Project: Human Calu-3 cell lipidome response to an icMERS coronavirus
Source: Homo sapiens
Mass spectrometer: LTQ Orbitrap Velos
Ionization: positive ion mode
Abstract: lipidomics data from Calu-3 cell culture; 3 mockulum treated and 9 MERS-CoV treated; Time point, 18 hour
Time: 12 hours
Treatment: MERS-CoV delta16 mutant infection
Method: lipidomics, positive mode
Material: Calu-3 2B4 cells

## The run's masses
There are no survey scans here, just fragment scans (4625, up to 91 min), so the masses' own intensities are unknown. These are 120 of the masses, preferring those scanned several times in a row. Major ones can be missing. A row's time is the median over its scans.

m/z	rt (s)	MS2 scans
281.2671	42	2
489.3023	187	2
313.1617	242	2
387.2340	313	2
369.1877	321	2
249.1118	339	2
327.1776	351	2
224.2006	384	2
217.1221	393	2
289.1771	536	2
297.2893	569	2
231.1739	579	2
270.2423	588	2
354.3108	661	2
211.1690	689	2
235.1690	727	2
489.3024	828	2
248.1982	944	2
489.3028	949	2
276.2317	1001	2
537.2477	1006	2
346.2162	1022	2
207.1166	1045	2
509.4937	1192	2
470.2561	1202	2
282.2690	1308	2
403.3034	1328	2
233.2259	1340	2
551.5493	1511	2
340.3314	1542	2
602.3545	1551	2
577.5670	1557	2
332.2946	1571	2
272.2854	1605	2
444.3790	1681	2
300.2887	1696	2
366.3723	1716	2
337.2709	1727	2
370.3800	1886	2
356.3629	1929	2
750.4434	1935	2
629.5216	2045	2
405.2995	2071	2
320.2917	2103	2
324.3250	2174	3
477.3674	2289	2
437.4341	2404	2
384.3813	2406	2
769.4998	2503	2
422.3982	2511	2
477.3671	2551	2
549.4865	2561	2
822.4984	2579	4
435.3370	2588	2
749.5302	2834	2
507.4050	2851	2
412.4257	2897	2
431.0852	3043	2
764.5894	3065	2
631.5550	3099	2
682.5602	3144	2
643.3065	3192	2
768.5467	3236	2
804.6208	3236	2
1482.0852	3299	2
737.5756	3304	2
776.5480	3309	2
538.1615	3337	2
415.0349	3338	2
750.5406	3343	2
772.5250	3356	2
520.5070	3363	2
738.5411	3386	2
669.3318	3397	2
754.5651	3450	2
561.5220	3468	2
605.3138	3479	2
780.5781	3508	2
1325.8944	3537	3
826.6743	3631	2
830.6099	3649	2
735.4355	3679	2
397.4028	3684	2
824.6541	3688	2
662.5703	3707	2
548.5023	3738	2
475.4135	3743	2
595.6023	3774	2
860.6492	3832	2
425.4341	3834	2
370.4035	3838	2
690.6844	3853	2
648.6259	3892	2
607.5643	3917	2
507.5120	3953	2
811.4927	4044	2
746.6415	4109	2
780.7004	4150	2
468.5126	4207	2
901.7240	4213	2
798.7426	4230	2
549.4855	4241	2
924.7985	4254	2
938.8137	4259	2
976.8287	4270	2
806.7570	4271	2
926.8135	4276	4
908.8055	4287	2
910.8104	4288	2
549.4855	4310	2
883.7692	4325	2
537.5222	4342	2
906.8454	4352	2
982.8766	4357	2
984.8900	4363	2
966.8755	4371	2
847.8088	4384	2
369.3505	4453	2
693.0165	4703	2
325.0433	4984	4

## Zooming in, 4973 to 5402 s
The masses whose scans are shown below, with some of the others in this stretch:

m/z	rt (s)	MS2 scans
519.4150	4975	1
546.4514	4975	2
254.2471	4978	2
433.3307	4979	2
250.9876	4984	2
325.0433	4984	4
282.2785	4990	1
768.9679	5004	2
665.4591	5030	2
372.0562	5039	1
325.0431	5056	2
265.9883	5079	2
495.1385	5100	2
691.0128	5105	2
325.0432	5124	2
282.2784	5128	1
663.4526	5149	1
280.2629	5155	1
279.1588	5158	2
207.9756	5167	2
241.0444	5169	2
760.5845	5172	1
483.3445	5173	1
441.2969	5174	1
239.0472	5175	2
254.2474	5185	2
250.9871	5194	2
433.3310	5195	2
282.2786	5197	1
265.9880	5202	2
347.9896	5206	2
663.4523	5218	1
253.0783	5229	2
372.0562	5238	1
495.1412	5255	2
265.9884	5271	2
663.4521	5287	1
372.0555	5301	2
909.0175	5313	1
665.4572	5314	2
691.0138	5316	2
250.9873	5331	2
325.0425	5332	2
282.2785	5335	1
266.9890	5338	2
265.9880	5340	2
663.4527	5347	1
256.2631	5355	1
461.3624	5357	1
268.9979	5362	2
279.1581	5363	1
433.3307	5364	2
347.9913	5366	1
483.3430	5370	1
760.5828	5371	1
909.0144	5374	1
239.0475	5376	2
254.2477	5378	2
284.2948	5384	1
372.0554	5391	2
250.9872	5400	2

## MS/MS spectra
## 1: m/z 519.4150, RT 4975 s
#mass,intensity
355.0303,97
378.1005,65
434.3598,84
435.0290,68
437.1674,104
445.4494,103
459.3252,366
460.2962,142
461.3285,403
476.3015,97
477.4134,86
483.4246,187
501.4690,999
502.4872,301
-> Best ion formula, uncertain: C31H55N2O4+. A better scan would help confirm this. Much of the strong signal is not assigned to this ion.

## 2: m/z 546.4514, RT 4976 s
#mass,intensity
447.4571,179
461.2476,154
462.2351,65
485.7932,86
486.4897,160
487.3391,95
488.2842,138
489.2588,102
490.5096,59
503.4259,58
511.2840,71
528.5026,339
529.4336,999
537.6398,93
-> Best ion formula, uncertain: C34H60NO4+. A better scan would help confirm this.

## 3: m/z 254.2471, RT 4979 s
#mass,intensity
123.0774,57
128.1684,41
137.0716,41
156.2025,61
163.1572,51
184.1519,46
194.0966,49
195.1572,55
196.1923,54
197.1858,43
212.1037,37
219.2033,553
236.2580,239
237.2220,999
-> Best ion formula, uncertain: C16H32NO+.
Peak formulas, by exact mass:
- 237.2220: C16H29O+ loss of NH3

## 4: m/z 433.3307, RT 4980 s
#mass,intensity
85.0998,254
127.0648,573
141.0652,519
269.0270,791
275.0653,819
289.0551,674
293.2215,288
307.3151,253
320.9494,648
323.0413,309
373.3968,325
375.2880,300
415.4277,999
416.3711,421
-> Best ion formula, uncertain: C27H45O4+. A better scan would help confirm this. Much of the strong signal is not assigned to this ion.

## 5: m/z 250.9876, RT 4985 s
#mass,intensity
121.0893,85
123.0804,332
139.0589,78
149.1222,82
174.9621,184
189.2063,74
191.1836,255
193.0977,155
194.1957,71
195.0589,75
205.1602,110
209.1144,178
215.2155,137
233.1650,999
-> Reads as inorganic or metal-containing ion. A better scan would help confirm this.

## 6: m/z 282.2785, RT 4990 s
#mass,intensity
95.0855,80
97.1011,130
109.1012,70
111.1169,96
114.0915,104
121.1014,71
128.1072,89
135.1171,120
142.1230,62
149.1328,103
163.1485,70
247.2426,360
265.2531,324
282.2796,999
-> A weak lead: FA 18:1 amide, C18H35NO, [M+H]+.
Peak formulas, by exact mass:
- 282.2796: precursor
- 265.2531: C18H33O+ loss of NH3
- 247.2426: C18H31+ loss of H2O + NH3
- 149.1328: C11H17+
- 142.1230: C8H16NO+
- 135.1171: C10H15+
- 128.1072: C7H14NO+
- 121.1014: C9H13+
- 114.0915: C6H12NO+
- 111.1169: C8H15+
- 109.1012: C8H13+
- 97.1011: C7H13+
- 95.0855: C7H11+

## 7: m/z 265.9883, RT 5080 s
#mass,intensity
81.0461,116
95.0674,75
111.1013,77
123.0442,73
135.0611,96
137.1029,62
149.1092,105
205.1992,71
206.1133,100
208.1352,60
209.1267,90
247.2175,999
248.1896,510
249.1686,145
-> Reads as inorganic or metal-containing ion. A better scan would help confirm this.

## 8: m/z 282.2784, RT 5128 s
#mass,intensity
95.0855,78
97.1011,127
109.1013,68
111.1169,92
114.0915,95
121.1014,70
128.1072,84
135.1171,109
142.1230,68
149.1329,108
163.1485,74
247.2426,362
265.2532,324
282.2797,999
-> Lipid FA 18:1 amide (C18H35NO, [M+H]+), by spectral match. Compound class: fatty acid amide.
Peak formulas, by exact mass:
- 282.2797: precursor
- 265.2532: C18H33O+ loss of NH3
- 247.2426: C18H31+ loss of H2O + NH3
- 149.1329: C11H17+
- 142.1230: C8H16NO+
- 135.1171: C10H15+
- 128.1072: C7H14NO+
- 121.1014: C9H13+
- 114.0915: C6H12NO+
- 111.1169: C8H15+
- 109.1013: C8H13+
- 97.1011: C7H13+
- 95.0855: C7H11+

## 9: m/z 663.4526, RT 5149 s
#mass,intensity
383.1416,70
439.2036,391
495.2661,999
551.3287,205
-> C42H63O4P, seen as [M+H]+. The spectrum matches Tris(2,4-di-tert-butylphenyl)phosphate, C(C)(C)(C)c1ccc(OP(=O)(Oc2ccc(C(C)(C)C)cc2C(C)(C)C)Oc2ccc(C(C)(C)C)cc2C(C)(C)C)c(C(C)(C)C)c1 (MSI level 2). A positional isomer or stereoisomer could give the same spectrum. (Organic acids and derivatives > Organic phosphoric acids and derivatives).
Peak formulas, by exact mass:
- 551.3287: C34H48O4P+
- 495.2661: C30H40O4P+
- 439.2036: C26H32O4P+
- 383.1416: C22H24O4P+

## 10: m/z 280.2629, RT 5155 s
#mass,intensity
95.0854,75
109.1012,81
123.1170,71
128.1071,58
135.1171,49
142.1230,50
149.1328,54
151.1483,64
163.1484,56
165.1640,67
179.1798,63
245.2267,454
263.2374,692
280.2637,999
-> Composition C18H34NO+; not identified further. Likely class: Fatty Acyls.
Peak formulas, by exact mass:
- 280.2637: precursor
- 263.2374: C18H31O+ loss of NH3
- 245.2267: C18H29+ loss of H2O + NH3
- 179.1798: C13H23+
- 165.1640: C12H21+
- 163.1484: C12H19+
- 151.1483: C11H19+
- 149.1328: C11H17+
- 142.1230: C8H16NO+
- 135.1171: C10H15+
- 128.1071: C7H14NO+
- 123.1170: C9H15+
- 109.1012: C8H13+
- 95.0854: C7H11+

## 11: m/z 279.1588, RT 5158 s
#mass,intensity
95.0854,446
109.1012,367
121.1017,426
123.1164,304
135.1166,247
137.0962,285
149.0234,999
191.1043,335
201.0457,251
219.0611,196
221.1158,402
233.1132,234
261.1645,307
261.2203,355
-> Composition C16H23O4+; not identified further. Likely class: Benzene and substituted derivatives.
Peak formulas, by exact mass:
- 149.0234: C8H5O3+
- 137.0962: C9H13O+
- 135.1166: C10H15+
- 123.1164: C9H15+
- 121.1017: C9H13+
- 109.1012: C8H13+
- 95.0854: C7H11+

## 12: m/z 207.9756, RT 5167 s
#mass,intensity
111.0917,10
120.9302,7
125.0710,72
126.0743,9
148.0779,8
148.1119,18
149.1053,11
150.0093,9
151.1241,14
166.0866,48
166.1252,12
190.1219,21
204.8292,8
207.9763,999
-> Formula: undetermined. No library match.

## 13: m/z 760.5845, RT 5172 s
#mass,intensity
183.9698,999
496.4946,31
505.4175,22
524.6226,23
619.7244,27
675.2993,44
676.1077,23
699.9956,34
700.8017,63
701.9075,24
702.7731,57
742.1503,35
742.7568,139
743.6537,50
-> Best ion formula, uncertain: C42H83NO8P+. A better scan would help confirm this. Much of the strong signal is not assigned to this ion.

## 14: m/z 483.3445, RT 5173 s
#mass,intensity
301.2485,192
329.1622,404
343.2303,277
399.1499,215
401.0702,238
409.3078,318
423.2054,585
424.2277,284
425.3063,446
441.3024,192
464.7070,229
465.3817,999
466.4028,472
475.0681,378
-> Best ion formula, uncertain: C29H48NaO4+. This ion alone may not settle the call.

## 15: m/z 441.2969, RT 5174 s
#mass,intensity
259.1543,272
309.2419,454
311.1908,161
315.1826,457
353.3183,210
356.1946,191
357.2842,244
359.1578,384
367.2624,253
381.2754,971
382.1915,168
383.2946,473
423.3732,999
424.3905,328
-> Best ion formula, uncertain: C26H42NaO4+. This ion alone may not settle the call.

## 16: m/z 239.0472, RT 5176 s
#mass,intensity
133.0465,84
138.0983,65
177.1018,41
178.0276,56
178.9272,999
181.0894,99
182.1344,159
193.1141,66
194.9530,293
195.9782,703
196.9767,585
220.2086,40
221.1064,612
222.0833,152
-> Reads as inorganic or metal-containing ion.

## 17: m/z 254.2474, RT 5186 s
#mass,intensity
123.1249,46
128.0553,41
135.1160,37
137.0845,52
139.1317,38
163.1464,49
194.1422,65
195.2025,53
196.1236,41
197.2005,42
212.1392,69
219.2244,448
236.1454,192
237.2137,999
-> Composition C16H32NO+; not identified further. A better scan would help confirm this. Much of the strong signal is not assigned to this ion.

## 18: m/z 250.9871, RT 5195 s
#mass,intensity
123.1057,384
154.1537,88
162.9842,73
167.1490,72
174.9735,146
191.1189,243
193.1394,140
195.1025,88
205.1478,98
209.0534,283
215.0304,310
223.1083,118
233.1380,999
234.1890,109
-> Reads as inorganic or metal-containing ion. A better scan would help confirm this.

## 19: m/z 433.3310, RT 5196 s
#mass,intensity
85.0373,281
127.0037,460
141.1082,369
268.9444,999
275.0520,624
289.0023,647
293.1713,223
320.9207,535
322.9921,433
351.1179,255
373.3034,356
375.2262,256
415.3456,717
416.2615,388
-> Best ion formula, uncertain: C27H45O4+. A better scan would help confirm this. Much of the strong signal is not assigned to this ion.

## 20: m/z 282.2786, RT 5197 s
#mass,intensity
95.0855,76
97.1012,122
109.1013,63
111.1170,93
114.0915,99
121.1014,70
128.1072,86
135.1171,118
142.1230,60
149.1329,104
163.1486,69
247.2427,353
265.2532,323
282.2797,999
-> C18H35NO, seen as [M+H]+: FA 18:1 amide. Compound class: fatty acid amide.
Peak formulas, by exact mass:
- 282.2797: precursor
- 265.2532: C18H33O+ loss of NH3
- 247.2427: C18H31+ loss of H2O + NH3
- 149.1329: C11H17+
- 142.1230: C8H16NO+
- 135.1171: C10H15+
- 128.1072: C7H14NO+
- 121.1014: C9H13+
- 114.0915: C6H12NO+
- 111.1170: C8H15+
- 109.1013: C8H13+
- 97.1012: C7H13+
- 95.0855: C7H11+

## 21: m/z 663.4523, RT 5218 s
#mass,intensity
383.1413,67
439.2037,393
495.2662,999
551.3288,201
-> Level 2: Tris(2,4-di-tert-butylphenyl)phosphate | C42H63O4P | [M+H]+ | CC(C)(C)c1ccc(OP(=O)(Oc2ccc(C(C)(C)C)cc2C(C)(C)C)Oc2ccc(C(C)(C)C)cc2C(C)(C)C)c(C(C)(C)C)c1. Class: Organic phosphoric acids and derivatives.
Peak formulas, by exact mass:
- 551.3288: C34H48O4P+
- 495.2662: C30H40O4P+
- 439.2037: C26H32O4P+
- 383.1413: C22H24O4P+

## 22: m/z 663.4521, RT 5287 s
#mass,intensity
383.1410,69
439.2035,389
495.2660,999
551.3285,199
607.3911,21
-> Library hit: Tris(2,4-di-tert-butylphenyl)phosphate; C42H63O4P; [M+H]+; CC(C)(C)c1ccc(OP(=O)(Oc2ccc(C(C)(C)C)cc2C(C)(C)C)Oc2ccc(C(C)(C)C)cc2C(C)(C)C)c(C(C)(C)C)c1.
Peak formulas, by exact mass:
- 607.3911: C38H56O4P+ loss of C4H8
- 551.3285: C34H48O4P+
- 495.2660: C30H40O4P+
- 439.2035: C26H32O4P+
- 383.1410: C22H24O4P+

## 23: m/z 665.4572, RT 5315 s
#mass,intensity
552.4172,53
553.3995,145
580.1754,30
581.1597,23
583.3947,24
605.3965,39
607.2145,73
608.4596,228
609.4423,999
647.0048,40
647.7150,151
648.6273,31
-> Tentatively Tris(2,4-di-tert-butylphenyl)phosphate, CC(C)(C)c1ccc(OP(=O)(Oc2ccc(C(C)(C)C)cc2C(C)(C)C)Oc2ccc(C(C)(C)C)cc2C(C)(C)C)c(C(C)(C)C)c1 (C42H63O4P, [M+H]+). The selected precursor is its M+2 isotope peak.

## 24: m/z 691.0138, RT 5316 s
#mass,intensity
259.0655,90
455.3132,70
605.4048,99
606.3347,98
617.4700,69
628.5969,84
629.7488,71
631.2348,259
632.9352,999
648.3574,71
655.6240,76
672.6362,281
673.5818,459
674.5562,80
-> Reads as inorganic or metal-containing ion. A better scan would help confirm this.

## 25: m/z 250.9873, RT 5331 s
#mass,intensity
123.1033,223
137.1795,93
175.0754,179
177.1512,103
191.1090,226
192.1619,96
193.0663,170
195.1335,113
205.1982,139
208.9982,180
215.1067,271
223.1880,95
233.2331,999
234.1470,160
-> Reads as inorganic or metal-containing ion. A better scan would help confirm this.

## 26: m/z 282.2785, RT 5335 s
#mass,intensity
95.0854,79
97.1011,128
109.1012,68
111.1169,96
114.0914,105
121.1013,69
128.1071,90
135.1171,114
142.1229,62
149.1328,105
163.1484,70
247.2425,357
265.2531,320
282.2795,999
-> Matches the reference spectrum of FA 18:1 amide: C18H35NO, ion [M+H]+.
Peak formulas, by exact mass:
- 282.2795: precursor
- 265.2531: C18H33O+ loss of NH3
- 247.2425: C18H31+ loss of H2O + NH3
- 149.1328: C11H17+
- 142.1229: C8H16NO+
- 135.1171: C10H15+
- 128.1071: C7H14NO+
- 121.1013: C9H13+
- 114.0914: C6H12NO+
- 111.1169: C8H15+
- 109.1012: C8H13+
- 97.1011: C7H13+
- 95.0854: C7H11+

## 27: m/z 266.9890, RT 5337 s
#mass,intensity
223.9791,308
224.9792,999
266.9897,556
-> Reads as inorganic or metal-containing ion.

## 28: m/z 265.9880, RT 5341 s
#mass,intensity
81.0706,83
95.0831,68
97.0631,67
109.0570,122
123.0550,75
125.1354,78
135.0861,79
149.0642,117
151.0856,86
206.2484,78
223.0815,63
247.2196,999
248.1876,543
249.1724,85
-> Reads as inorganic or metal-containing ion. A better scan would help confirm this.

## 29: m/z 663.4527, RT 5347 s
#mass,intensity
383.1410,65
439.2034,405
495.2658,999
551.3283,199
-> Tris(2,4-di-tert-butylphenyl)phosphate, C42H63O4P, [M+H]+, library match (level 2). SMILES CC(C)(C)c1ccc(OP(=O)(Oc2ccc(C(C)(C)C)cc2C(C)(C)C)Oc2ccc(C(C)(C)C)cc2C(C)(C)C)c(C(C)(C)C)c1 A positional isomer or stereoisomer could give the same spectrum. (Organic acids and derivatives > Organic phosphoric acids and derivatives).
Peak formulas, by exact mass:
- 551.3283: C34H48O4P+
- 495.2658: C30H40O4P+
- 439.2034: C26H32O4P+
- 383.1410: C22H24O4P+

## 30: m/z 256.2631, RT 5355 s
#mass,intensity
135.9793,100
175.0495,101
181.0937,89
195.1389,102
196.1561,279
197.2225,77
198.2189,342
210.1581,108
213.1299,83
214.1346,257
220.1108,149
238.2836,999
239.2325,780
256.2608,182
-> Best ion formula, uncertain: C16H34NO+. Much of the strong signal is not assigned to this ion.

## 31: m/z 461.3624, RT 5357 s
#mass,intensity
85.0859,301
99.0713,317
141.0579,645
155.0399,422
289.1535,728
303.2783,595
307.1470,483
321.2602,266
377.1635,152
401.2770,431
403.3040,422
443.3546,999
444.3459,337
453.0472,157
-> Best ion formula, uncertain: C29H49O4+. A better scan would help confirm this. Much of the strong signal is not assigned to this ion.

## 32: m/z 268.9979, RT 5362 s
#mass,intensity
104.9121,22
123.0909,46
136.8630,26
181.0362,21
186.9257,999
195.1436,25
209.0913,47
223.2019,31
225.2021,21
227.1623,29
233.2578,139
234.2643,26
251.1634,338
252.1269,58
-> Reads as salt cluster ion (C6H9O6Na4+). A better scan would help confirm this.

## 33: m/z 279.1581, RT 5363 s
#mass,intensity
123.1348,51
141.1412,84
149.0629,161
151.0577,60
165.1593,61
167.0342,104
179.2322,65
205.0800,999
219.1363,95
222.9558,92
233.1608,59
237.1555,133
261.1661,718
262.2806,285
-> Composition C16H23O4+; not identified further. A better scan would help confirm this. Much of the strong signal is not assigned to this ion.

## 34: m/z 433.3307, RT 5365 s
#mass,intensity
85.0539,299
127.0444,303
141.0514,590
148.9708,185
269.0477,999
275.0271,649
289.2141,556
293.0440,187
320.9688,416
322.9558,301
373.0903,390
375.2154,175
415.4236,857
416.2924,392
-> Best ion formula, uncertain: C27H45O4+. A better scan would help confirm this. Much of the strong signal is not assigned to this ion.

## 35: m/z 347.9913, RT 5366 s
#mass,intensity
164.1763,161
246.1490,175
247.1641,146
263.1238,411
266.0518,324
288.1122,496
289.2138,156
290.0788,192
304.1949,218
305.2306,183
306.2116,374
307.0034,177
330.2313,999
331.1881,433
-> Formula: undetermined. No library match.

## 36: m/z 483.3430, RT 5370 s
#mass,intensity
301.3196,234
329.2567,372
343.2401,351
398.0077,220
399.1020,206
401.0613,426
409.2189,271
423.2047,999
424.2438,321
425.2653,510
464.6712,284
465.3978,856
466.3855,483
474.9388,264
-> Best ion formula, uncertain: C29H48NaO4+. A better scan would help confirm this.

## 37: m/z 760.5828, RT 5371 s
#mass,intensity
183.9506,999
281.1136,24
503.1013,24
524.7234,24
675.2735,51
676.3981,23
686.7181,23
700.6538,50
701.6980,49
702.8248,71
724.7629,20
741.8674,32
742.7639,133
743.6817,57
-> Best ion formula, uncertain: C42H83NO8P+. Much of the strong signal is not assigned to this ion.

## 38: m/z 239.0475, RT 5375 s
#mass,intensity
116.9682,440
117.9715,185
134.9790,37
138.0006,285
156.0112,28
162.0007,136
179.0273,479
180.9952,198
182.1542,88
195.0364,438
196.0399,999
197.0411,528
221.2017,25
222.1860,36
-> Reads as inorganic or metal-containing ion. A better scan would help confirm this.

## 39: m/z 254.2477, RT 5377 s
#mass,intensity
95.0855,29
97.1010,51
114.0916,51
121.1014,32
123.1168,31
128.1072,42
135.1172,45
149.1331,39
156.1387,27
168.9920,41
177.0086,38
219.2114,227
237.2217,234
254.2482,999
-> Likely formula C16H31NO ([M+H]+, ion C16H32NO+). Likely class: Fatty Acyls.
Peak formulas, by exact mass:
- 254.2482: precursor
- 237.2217: C16H29O+ loss of NH3
- 219.2114: C16H27+ loss of H2O + NH3
- 156.1387: C9H18NO+ loss of C7H14
- 135.1172: C10H15+
- 128.1072: C7H14NO+
- 123.1168: C9H15+
- 121.1014: C9H13+
- 114.0916: C6H12NO+
- 97.1010: C7H13+
- 95.0855: C7H11+

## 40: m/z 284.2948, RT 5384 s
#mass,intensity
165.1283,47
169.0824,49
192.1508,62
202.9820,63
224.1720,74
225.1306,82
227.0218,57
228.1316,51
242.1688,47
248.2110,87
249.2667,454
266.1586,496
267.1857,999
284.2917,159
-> Best ion formula, uncertain: C18H38NO+. A better scan would help confirm this. Much of the strong signal is not assigned to this ion.

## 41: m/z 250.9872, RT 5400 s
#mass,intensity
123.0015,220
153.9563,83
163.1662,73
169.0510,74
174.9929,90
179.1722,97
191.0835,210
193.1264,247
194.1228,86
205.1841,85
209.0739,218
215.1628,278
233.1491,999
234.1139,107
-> Reads as inorganic or metal-containing ion. A better scan would help confirm this.

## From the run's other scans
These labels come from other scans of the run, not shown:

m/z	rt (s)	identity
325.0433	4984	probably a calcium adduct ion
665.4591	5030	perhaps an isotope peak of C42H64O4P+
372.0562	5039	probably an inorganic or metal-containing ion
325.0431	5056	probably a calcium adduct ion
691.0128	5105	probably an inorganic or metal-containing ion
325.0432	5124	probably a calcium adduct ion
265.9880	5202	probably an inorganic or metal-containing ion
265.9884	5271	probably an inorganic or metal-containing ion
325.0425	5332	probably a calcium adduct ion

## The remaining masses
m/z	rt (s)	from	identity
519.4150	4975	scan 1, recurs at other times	tentatively C31H55N2O4+ (the spectrum may be mixed) (perhaps background, or a peak's tail)
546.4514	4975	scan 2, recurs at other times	tentatively C34H60NO4+ (perhaps background, or a peak's tail)
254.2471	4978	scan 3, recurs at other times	tentatively C16H32NO+ (perhaps background, or a peak's tail)
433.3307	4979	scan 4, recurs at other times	tentatively C27H45O4+ (the spectrum may be mixed) (perhaps background, or a peak's tail)
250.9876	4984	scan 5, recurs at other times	probably an inorganic or metal-containing ion (perhaps background, or a peak's tail)
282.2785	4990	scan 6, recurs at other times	tentatively FA 18:1 amide, C18H35NO [M+H]+, usually a lab contaminant (perhaps background, or a peak's tail)
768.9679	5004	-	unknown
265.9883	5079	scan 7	probably an inorganic or metal-containing ion
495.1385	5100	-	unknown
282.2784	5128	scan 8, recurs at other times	putatively FA 18:1 amide, C18H35NO [M+H]+, usually a lab contaminant (perhaps background, or a peak's tail)
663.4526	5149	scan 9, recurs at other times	putatively Tris(2,4-di-tert-butylphenyl)phosphate, C42H63O4P [M+H]+, usually a lab contaminant (perhaps background, or a peak's tail)
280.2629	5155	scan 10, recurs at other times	C18H34NO+ (perhaps background, or a peak's tail)
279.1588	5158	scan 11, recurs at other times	C16H23O4+ (perhaps background, or a peak's tail)
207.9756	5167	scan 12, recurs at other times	unknown (perhaps background, or a peak's tail)
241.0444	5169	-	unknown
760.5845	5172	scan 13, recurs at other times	tentatively C42H83NO8P+ (the spectrum may be mixed) (perhaps background, or a peak's tail)
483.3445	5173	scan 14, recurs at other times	tentatively C29H48NaO4+ (perhaps background, or a peak's tail)
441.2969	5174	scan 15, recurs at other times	tentatively C26H42NaO4+ (perhaps background, or a peak's tail)
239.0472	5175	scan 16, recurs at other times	probably an inorganic or metal-containing ion (perhaps background, or a peak's tail)
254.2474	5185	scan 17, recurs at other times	probably C16H32NO+ (the spectrum may be mixed) (perhaps background, or a peak's tail)
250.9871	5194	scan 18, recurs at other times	probably an inorganic or metal-containing ion (perhaps background, or a peak's tail)
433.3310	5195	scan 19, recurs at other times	tentatively C27H45O4+ (the spectrum may be mixed) (perhaps background, or a peak's tail)
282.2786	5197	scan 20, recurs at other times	putatively FA 18:1 amide, C18H35NO [M+H]+, usually a lab contaminant (perhaps background, or a peak's tail)
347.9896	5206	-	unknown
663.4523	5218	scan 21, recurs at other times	putatively Tris(2,4-di-tert-butylphenyl)phosphate, C42H63O4P [M+H]+, usually a lab contaminant (perhaps background, or a peak's tail)
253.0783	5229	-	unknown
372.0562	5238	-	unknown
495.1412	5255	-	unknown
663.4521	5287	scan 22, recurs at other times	putatively Tris(2,4-di-tert-butylphenyl)phosphate, C42H63O4P [M+H]+, usually a lab contaminant (perhaps background, or a peak's tail)
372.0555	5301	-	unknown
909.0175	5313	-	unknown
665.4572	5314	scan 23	perhaps an isotope peak of C42H64O4P+
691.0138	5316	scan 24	probably an inorganic or metal-containing ion
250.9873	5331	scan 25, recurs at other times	probably an inorganic or metal-containing ion (perhaps background, or a peak's tail)
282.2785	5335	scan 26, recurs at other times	putatively FA 18:1 amide, C18H35NO [M+H]+, usually a lab contaminant (perhaps background, or a peak's tail)
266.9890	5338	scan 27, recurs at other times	probably an inorganic or metal-containing ion (perhaps background, or a peak's tail)
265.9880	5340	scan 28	probably an inorganic or metal-containing ion
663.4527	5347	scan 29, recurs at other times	putatively Tris(2,4-di-tert-butylphenyl)phosphate, C42H63O4P [M+H]+, usually a lab contaminant (perhaps background, or a peak's tail)
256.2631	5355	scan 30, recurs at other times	tentatively C16H34NO+ (the spectrum may be mixed) (perhaps background, or a peak's tail)
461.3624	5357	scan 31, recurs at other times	tentatively C29H49O4+ (the spectrum may be mixed) (perhaps background, or a peak's tail)
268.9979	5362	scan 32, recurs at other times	probably a salt cluster ion (perhaps background, or a peak's tail)
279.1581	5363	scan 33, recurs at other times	probably C16H23O4+ (the spectrum may be mixed) (perhaps background, or a peak's tail)
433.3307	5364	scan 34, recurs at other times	tentatively C27H45O4+ (the spectrum may be mixed) (perhaps background, or a peak's tail)
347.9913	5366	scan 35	unknown
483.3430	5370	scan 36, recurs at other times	tentatively C29H48NaO4+ (perhaps background, or a peak's tail)
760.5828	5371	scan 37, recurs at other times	tentatively C42H83NO8P+ (the spectrum may be mixed) (perhaps background, or a peak's tail)
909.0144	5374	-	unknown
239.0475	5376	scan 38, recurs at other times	probably an inorganic or metal-containing ion (perhaps background, or a peak's tail)
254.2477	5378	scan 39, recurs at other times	probably C16H31NO [M+H]+ (perhaps background, or a peak's tail)
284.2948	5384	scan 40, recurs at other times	tentatively C18H38NO+ (the spectrum may be mixed) (perhaps background, or a peak's tail)
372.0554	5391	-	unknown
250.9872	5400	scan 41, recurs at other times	probably an inorganic or metal-containing ion (perhaps background, or a peak's tail)